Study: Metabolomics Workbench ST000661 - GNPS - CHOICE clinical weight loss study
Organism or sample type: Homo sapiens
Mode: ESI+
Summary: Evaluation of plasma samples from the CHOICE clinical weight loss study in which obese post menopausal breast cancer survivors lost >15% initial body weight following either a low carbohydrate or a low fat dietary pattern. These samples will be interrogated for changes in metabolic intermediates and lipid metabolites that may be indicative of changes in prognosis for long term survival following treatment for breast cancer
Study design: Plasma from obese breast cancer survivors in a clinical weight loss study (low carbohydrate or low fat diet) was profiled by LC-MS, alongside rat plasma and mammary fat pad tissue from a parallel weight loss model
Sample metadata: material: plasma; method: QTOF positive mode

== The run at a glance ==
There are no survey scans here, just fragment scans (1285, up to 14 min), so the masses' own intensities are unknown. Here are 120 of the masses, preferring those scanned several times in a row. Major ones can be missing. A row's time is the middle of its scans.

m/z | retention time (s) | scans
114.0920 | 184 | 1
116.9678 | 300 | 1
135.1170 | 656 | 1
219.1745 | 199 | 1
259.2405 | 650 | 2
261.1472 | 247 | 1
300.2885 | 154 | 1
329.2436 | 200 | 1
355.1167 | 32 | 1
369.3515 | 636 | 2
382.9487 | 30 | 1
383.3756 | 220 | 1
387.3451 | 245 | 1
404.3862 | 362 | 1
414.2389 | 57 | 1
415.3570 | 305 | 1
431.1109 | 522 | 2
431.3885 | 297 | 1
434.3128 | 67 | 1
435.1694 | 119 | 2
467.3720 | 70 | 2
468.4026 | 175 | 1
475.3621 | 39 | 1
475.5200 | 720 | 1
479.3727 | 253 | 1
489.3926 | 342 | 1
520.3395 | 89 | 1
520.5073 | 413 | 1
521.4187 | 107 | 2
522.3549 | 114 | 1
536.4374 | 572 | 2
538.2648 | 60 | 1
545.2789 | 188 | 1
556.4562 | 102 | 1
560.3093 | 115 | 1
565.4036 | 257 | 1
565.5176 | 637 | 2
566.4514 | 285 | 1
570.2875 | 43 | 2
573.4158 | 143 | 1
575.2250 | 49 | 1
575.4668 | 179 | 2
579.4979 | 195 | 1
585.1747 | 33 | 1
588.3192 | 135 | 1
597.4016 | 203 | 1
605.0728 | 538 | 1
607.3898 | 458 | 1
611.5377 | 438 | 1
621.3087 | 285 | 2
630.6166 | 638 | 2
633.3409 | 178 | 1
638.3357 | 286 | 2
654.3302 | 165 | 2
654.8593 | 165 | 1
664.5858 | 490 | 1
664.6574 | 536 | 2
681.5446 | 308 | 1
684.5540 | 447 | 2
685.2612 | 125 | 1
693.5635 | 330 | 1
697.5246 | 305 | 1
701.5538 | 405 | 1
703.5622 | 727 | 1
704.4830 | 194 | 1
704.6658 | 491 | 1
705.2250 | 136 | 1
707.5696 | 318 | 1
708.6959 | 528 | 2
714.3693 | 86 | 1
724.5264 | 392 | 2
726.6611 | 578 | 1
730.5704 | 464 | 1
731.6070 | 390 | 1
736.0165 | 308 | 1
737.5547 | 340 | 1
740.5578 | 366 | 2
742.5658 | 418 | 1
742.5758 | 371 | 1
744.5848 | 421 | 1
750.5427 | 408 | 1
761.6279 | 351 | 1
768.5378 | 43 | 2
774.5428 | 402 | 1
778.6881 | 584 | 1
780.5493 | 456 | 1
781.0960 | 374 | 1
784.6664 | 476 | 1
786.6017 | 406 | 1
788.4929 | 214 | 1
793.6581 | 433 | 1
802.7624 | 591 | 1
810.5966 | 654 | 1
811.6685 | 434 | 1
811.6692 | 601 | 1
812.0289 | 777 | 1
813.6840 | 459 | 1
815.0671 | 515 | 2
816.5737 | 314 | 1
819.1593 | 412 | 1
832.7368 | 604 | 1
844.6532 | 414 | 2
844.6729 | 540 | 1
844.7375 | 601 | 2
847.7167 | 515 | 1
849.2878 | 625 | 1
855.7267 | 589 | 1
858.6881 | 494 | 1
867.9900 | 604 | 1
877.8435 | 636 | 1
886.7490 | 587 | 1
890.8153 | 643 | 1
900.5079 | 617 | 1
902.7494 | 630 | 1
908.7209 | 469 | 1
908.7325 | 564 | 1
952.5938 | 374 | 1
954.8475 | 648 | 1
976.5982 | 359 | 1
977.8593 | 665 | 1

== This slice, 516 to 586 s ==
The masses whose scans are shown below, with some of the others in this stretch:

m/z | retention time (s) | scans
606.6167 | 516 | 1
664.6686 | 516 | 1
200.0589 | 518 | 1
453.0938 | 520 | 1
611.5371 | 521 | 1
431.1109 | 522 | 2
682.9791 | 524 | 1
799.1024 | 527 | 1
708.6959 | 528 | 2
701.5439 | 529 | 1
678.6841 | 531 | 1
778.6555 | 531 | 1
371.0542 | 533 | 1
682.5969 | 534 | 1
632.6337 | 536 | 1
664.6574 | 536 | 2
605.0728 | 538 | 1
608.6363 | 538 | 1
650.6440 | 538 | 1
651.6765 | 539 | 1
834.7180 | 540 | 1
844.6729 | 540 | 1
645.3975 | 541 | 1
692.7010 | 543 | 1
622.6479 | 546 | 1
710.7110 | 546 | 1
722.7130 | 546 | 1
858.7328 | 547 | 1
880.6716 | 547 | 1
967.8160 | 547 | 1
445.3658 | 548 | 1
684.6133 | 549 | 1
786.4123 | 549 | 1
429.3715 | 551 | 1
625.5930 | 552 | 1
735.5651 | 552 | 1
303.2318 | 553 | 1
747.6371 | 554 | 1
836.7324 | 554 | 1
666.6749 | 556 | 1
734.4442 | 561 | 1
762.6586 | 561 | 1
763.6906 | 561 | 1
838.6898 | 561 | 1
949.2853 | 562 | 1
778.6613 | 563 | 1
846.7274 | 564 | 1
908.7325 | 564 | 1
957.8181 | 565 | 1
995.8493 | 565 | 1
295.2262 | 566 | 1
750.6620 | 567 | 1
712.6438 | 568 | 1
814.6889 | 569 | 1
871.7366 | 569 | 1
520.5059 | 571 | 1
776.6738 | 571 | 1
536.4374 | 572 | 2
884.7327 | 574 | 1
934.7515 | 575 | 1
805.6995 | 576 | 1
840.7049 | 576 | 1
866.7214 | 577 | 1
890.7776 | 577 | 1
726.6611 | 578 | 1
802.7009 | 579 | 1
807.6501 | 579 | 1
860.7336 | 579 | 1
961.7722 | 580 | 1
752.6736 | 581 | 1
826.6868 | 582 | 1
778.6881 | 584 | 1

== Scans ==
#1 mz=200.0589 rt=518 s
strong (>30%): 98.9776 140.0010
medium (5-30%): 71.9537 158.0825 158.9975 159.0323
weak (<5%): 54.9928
Probably not a sample metabolite as such: calcium adduct ion, CaC7H14NO3+.

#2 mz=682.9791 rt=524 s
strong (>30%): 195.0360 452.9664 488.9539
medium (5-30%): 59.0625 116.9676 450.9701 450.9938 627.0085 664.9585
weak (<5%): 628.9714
Reads as inorganic or metal-containing ion.

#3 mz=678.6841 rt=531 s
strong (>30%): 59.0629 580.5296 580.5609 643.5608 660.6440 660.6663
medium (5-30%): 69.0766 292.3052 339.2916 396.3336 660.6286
Reads as inorganic or metal-containing ion.

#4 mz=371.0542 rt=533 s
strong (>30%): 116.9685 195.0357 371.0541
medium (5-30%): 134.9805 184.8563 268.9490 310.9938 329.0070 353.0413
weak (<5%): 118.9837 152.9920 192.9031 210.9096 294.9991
Reads as metal adduct ion.

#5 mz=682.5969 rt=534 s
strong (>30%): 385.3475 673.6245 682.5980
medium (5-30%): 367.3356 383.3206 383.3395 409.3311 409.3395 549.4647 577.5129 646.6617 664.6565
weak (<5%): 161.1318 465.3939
Best ion formula, uncertain: C41H80NO6+.

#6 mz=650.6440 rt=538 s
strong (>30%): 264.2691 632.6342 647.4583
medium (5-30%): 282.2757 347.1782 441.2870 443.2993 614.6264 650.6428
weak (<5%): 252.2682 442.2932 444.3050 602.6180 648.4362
Best ion formula, uncertain: C42H84NO3+. Another ion of the same compound would help confirm this.
Fragment ions: 264.2691 C18H34N+ | 614.6264 C42H80NO+ | 632.6342 C42H82NO2+ | 650.6428 C42H84NO3+ (precursor)

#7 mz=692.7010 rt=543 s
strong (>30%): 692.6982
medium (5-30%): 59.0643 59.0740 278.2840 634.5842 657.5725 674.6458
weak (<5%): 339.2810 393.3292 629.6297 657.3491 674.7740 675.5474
Reads as inorganic or metal-containing ion. A better scan would help confirm this.

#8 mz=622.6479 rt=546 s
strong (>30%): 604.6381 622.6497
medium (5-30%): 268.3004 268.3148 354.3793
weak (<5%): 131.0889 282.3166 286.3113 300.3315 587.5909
Ion C41H84NO2+, likely [M+H]+ of C41H83NO2; structure open. Likely class: Fatty Acyls.
Fragment ions: 268.3004 C18H38N+ | 282.3166 C19H40N+ | 286.3113 C18H40NO+ | 604.6381 C41H82NO+ | 622.6497 C41H84NO2+ (precursor)
Ranked candidates for C41H83NO2 [M+H]+: CCCCCCCCCCCCCCCCCCCCCCC(=O)NC(C)C(O)CCCCCCCCCCCCCCC (in silico): 19% | other: 81%

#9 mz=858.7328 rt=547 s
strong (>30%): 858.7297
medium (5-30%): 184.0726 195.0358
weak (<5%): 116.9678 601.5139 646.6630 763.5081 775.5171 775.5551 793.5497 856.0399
[M+H]+ of PC O-42:1, C50H100NO7P (rule-based lipid annotation).
Fragment ions: 184.0726 C5H15NO4P+ | 858.7297 C50H101NO7P+ (precursor)

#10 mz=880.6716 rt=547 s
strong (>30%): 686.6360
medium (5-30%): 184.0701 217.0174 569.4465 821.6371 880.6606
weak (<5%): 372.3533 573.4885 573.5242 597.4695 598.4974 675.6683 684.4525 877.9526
A weak lead: PC 41:1, C49H96NO8P, [M+Na]+. Another ion of the same compound would help confirm this.
Fragment ions: 598.4974 C35H69NO4P+ | 821.6371 C47H91NaO7P+

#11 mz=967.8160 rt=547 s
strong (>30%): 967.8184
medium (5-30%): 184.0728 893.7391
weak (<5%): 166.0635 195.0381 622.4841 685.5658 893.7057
Ion C57H112N2O7P+, likely [M+H]+ of C57H111N2O7P; structure open.
Fragment ions: 166.0635 C5H13NO3P+ | 184.0728 C5H15NO4P+ | 685.5658 C39H78N2O5P+ | 893.7391 C54H102O7P+ | 967.8184 C57H112N2O7P+ (precursor)

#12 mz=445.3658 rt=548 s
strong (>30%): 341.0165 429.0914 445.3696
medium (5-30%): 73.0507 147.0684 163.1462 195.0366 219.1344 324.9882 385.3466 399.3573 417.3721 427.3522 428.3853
Reads as siloxane background ion.

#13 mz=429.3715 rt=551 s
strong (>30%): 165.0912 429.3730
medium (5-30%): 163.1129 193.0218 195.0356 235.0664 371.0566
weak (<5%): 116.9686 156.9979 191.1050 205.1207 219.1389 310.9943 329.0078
The ion is C29H49O2+. A better scan would help confirm this.

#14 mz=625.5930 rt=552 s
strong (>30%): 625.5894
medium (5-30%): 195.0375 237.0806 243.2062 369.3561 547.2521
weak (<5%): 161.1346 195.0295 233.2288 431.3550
Best ion formula, uncertain: C43H77O2+.

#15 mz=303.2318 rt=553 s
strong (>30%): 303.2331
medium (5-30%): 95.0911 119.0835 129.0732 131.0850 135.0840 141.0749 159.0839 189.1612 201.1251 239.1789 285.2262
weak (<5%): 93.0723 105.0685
The ion is C20H31O2+.

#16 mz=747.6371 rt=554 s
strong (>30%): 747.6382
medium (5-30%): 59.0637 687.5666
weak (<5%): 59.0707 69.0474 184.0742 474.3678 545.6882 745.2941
Best ion formula, uncertain: C42H88N2O6P+.

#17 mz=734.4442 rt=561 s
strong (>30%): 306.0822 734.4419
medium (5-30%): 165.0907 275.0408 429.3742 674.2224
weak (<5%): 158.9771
Ranked ion formulas (unconfirmed): C33H69NO14P+ 0.11; C38H65NNaO11+ 0.10.

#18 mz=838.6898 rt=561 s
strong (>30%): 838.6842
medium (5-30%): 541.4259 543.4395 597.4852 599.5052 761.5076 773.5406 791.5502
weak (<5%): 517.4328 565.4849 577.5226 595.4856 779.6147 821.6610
Lipid: TG 50:7 (C53H88O6, [M+NH4]+).
Fragment ions: 541.4259 C35H57O4+ | 543.4395 C35H59O4+ | 565.4849 C35H65O5+ | 577.5226 C40H67NO+• | 599.5052 C39H67O4+ | 838.6842 C53H92NO6+ (precursor)

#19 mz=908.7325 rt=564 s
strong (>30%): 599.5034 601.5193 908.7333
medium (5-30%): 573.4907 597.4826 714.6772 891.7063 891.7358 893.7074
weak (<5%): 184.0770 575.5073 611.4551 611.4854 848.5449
The ion is C57H98NO7+. Likely class: Glycerolipids.
Fragment ions: 599.5034 C39H67O4+ | 601.5193 C39H69O4+ | 611.4551 C38H61NO5+• | 714.6772 C47H88NO3+ | 891.7063 C57H95O7+ | 891.7358 C57H97NO6+• | 893.7074 C56H95NO7+• | 908.7333 C57H98NO7+ (precursor)

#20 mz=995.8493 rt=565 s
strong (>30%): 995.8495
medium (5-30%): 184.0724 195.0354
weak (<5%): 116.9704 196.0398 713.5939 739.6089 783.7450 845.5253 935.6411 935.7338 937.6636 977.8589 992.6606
Tentatively CCCCCCCCC=CCCCCCCCCCCCC(=O)NC(COP(=O)(O)OCC[N+](C)(C)C)C(C=CCCCCCCCCCCCCC)OC(=O)CCCCCCCCCCCCC or a related isomer (C59H116N2O7P, [M]+). A better scan would help confirm this.
Fragment ions: 713.5939 C41H82N2O5P+ | 995.8495 C59H116N2O7P+ (precursor)

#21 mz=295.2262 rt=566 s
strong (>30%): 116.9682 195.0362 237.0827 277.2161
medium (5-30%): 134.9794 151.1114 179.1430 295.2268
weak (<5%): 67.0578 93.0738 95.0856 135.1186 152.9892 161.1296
Best ion formula, uncertain: C18H31O3+. Another ion of the same compound would help confirm this. Some main peaks are unassigned, so the spectrum may be mixed.

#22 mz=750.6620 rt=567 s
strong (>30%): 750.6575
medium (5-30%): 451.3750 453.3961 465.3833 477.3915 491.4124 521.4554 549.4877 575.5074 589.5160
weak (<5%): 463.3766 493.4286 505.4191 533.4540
The ion is C46H88NO6+. Likely class: Glycerolipids.
Fragment ions: 453.3961 C28H53O4+ | 463.3766 C29H51O4+ | 465.3833 C28H51NO4+• | 491.4124 C31H55O4+ | 521.4554 C33H61O4+ | 549.4877 C35H65O4+ | 750.6575 C46H88NO6+ (precursor)

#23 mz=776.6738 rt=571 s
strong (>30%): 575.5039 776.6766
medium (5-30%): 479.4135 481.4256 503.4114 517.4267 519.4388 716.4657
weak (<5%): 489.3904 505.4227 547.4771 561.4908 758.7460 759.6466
Lipid: TG 45:3 (C48H86O6, [M+NH4]+).
Fragment ions: 481.4256 C30H57O4+ | 503.4114 C32H55O4+ | 517.4267 C33H57O4+ | 561.4908 C36H65O4+ | 575.5039 C37H67O4+ | 776.6766 C48H90NO6+ (precursor)

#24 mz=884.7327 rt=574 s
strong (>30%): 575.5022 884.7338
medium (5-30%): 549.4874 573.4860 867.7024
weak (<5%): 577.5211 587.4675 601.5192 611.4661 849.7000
Best ion formula, uncertain: C55H98NO7+.
Fragment ions: 549.4874 C35H65O4+ | 573.4860 C37H65O4+ | 575.5022 C37H67O4+ | 884.7338 C55H98NO7+ (precursor)

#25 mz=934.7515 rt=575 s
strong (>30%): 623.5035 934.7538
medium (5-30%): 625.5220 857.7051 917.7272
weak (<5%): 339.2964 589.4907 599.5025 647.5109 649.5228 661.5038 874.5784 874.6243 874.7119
Best ion formula, uncertain: C59H100NO7+. Likely class: Glycerolipids.
Fragment ions: 599.5025 C39H67O4+ | 623.5035 C41H67O4+ | 661.5038 C40H69O7+ | 857.7051 C57H93O5+ | 917.7272 C59H97O7+ | 934.7538 C59H100NO7+ (precursor)

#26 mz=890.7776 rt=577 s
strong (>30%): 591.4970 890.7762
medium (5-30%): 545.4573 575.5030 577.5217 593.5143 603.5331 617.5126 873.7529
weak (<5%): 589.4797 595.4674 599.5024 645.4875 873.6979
C55H100O7, [M+NH4]+: TG 52:3;O or an isomer (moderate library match). Only the total of carbons and double bonds is known. Compound class: triacylglycerol.
Fragment ions: 591.4970 C37H67O5+ | 593.5143 C37H69O5+ | 603.5331 C39H71O4+ | 617.5126 C39H69O5+ | 890.7762 C55H104NO7+ (precursor)

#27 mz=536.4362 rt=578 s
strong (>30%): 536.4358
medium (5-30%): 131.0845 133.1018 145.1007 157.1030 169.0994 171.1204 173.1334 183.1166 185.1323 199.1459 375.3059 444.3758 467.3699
Small ions: 173.1334 C13H17+, 145.1007 C11H13+, 133.1018 C10H13+.

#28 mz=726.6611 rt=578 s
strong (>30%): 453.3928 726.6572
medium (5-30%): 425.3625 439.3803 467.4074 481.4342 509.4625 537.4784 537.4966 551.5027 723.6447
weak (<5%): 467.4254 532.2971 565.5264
Formula only (level 4): ion C44H88NO6+; adduct uncertain.
Fragment ions: 425.3625 C26H49O4+ | 439.3803 C27H51O4+ | 453.3928 C28H53O4+ | 551.5027 C35H67O4+ | 726.6572 C44H88NO6+ (precursor)

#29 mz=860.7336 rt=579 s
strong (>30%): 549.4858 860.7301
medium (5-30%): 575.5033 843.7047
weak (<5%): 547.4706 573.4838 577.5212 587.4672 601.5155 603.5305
Ion C53H98NO7+, likely [M+NH4]+ of C53H94O7; structure open.
Fragment ions: 549.4858 C35H65O4+ | 575.5033 C37H67O4+ | 843.7047 C53H95O7+ | 860.7301 C53H98NO7+ (precursor)

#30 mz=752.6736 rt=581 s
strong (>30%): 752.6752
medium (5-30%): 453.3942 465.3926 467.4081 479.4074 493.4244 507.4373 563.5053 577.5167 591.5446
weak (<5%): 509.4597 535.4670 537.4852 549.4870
Level 3: TG 43:1 | C46H86O6 | [M+NH4]+.
Fragment ions: 453.3942 C28H53O4+ | 465.3926 C29H53O4+ | 467.4081 C29H55O4+ | 493.4244 C31H57O4+ | 549.4870 C35H65O4+ | 563.5053 C36H67O4+ | 752.6752 C46H90NO6+ (precursor)

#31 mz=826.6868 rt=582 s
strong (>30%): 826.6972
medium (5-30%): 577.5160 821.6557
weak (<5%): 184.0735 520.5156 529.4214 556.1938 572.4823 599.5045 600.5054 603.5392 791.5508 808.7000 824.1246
Best ion formula, uncertain: C52H92NO6+. A better scan would help confirm this.

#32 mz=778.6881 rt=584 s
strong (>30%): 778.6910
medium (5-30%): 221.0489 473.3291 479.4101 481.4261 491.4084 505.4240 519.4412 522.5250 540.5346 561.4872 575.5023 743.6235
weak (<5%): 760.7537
The ion is C48H92NO6+. Likely class: Glycerolipids.
Fragment ions: 479.4101 C30H55O4+ | 481.4261 C30H57O4+ | 491.4084 C31H55O4+ | 505.4240 C32H57O4+ | 519.4412 C33H59O4+ | 522.5250 C34H68NO2+ | 540.5346 C34H70NO3+ | 561.4872 C36H65O4+ | 575.5023 C37H67O4+ | 778.6910 C48H92NO6+ (precursor)

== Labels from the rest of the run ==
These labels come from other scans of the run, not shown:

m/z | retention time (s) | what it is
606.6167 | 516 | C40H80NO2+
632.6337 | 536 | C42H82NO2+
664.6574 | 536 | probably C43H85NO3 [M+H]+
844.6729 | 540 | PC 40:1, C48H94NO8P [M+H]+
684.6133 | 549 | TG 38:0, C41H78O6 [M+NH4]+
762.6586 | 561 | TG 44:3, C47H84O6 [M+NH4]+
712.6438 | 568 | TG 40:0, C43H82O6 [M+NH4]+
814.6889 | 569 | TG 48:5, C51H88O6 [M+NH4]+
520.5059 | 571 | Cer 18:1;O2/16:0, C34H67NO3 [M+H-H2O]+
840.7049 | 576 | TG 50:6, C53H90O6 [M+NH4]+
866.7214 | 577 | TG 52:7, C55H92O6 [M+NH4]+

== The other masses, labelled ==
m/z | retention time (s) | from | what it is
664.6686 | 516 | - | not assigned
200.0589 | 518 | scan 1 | probably a calcium adduct ion
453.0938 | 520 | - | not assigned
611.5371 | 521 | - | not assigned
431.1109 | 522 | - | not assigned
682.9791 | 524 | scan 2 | probably an inorganic or metal-containing ion
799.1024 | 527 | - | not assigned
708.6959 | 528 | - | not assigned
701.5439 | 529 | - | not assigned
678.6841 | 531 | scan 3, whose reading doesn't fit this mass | not assigned
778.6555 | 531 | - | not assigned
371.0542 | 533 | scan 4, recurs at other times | probably a metal adduct ion (perhaps background, or a peak's tail)
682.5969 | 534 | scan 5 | tentatively C41H80NO6+
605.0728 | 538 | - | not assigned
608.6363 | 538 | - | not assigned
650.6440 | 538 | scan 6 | tentatively C42H84NO3+
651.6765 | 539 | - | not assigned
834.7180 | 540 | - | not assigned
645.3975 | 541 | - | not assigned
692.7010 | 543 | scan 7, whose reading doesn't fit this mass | not assigned
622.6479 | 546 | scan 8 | probably C41H83NO2 [M+H]+
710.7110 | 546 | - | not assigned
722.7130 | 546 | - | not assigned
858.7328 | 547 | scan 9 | PC O-42:1, C50H100NO7P [M+H]+
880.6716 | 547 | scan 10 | tentatively PC 41:1, C49H96NO8P [M+Na]+
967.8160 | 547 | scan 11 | probably C57H111N2O7P [M+H]+
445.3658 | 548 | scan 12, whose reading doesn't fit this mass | not assigned
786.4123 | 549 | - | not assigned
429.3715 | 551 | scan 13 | probably C29H49O2+
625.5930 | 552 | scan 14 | tentatively C43H77O2+
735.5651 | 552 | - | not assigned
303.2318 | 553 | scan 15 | probably C20H31O2+
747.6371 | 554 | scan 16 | tentatively C42H88N2O6P+
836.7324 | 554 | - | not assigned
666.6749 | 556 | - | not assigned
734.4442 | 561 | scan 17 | not assigned
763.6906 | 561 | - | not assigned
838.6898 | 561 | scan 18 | TG 50:7, C53H88O6 [M+NH4]+
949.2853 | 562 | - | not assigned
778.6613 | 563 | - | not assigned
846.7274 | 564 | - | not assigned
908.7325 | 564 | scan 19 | C57H98NO7+
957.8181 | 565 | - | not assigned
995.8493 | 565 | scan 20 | tentatively CCCCCCCCC=CCCCCCCCCCCCC(=O)NC(COP(=O)(O)OCC[N+](C)(C)C)C(C=CCCCCCCCCCCCCC)OC(=O)CCCCCCCCCCCCC or an isomer, C59H116N2O7P [M]+
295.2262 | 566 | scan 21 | tentatively C18H31O3+ (the spectrum may be mixed)
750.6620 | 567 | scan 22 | C46H88NO6+
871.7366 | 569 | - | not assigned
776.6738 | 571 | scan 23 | TG 45:3, C48H86O6 [M+NH4]+
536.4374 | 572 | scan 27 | not assigned
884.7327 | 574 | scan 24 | tentatively C55H98NO7+
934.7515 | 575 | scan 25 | tentatively C59H100NO7+
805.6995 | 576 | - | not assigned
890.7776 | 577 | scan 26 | tentatively TG 52:3;O or an isomer, C55H100O7 [M+NH4]+
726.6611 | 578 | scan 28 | C44H88NO6+
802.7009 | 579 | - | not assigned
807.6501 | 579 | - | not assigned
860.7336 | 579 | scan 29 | probably C53H94O7 [M+NH4]+
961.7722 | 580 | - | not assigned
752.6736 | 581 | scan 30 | TG 43:1, C46H86O6 [M+NH4]+
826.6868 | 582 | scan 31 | tentatively C52H92NO6+
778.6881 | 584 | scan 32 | C48H92NO6+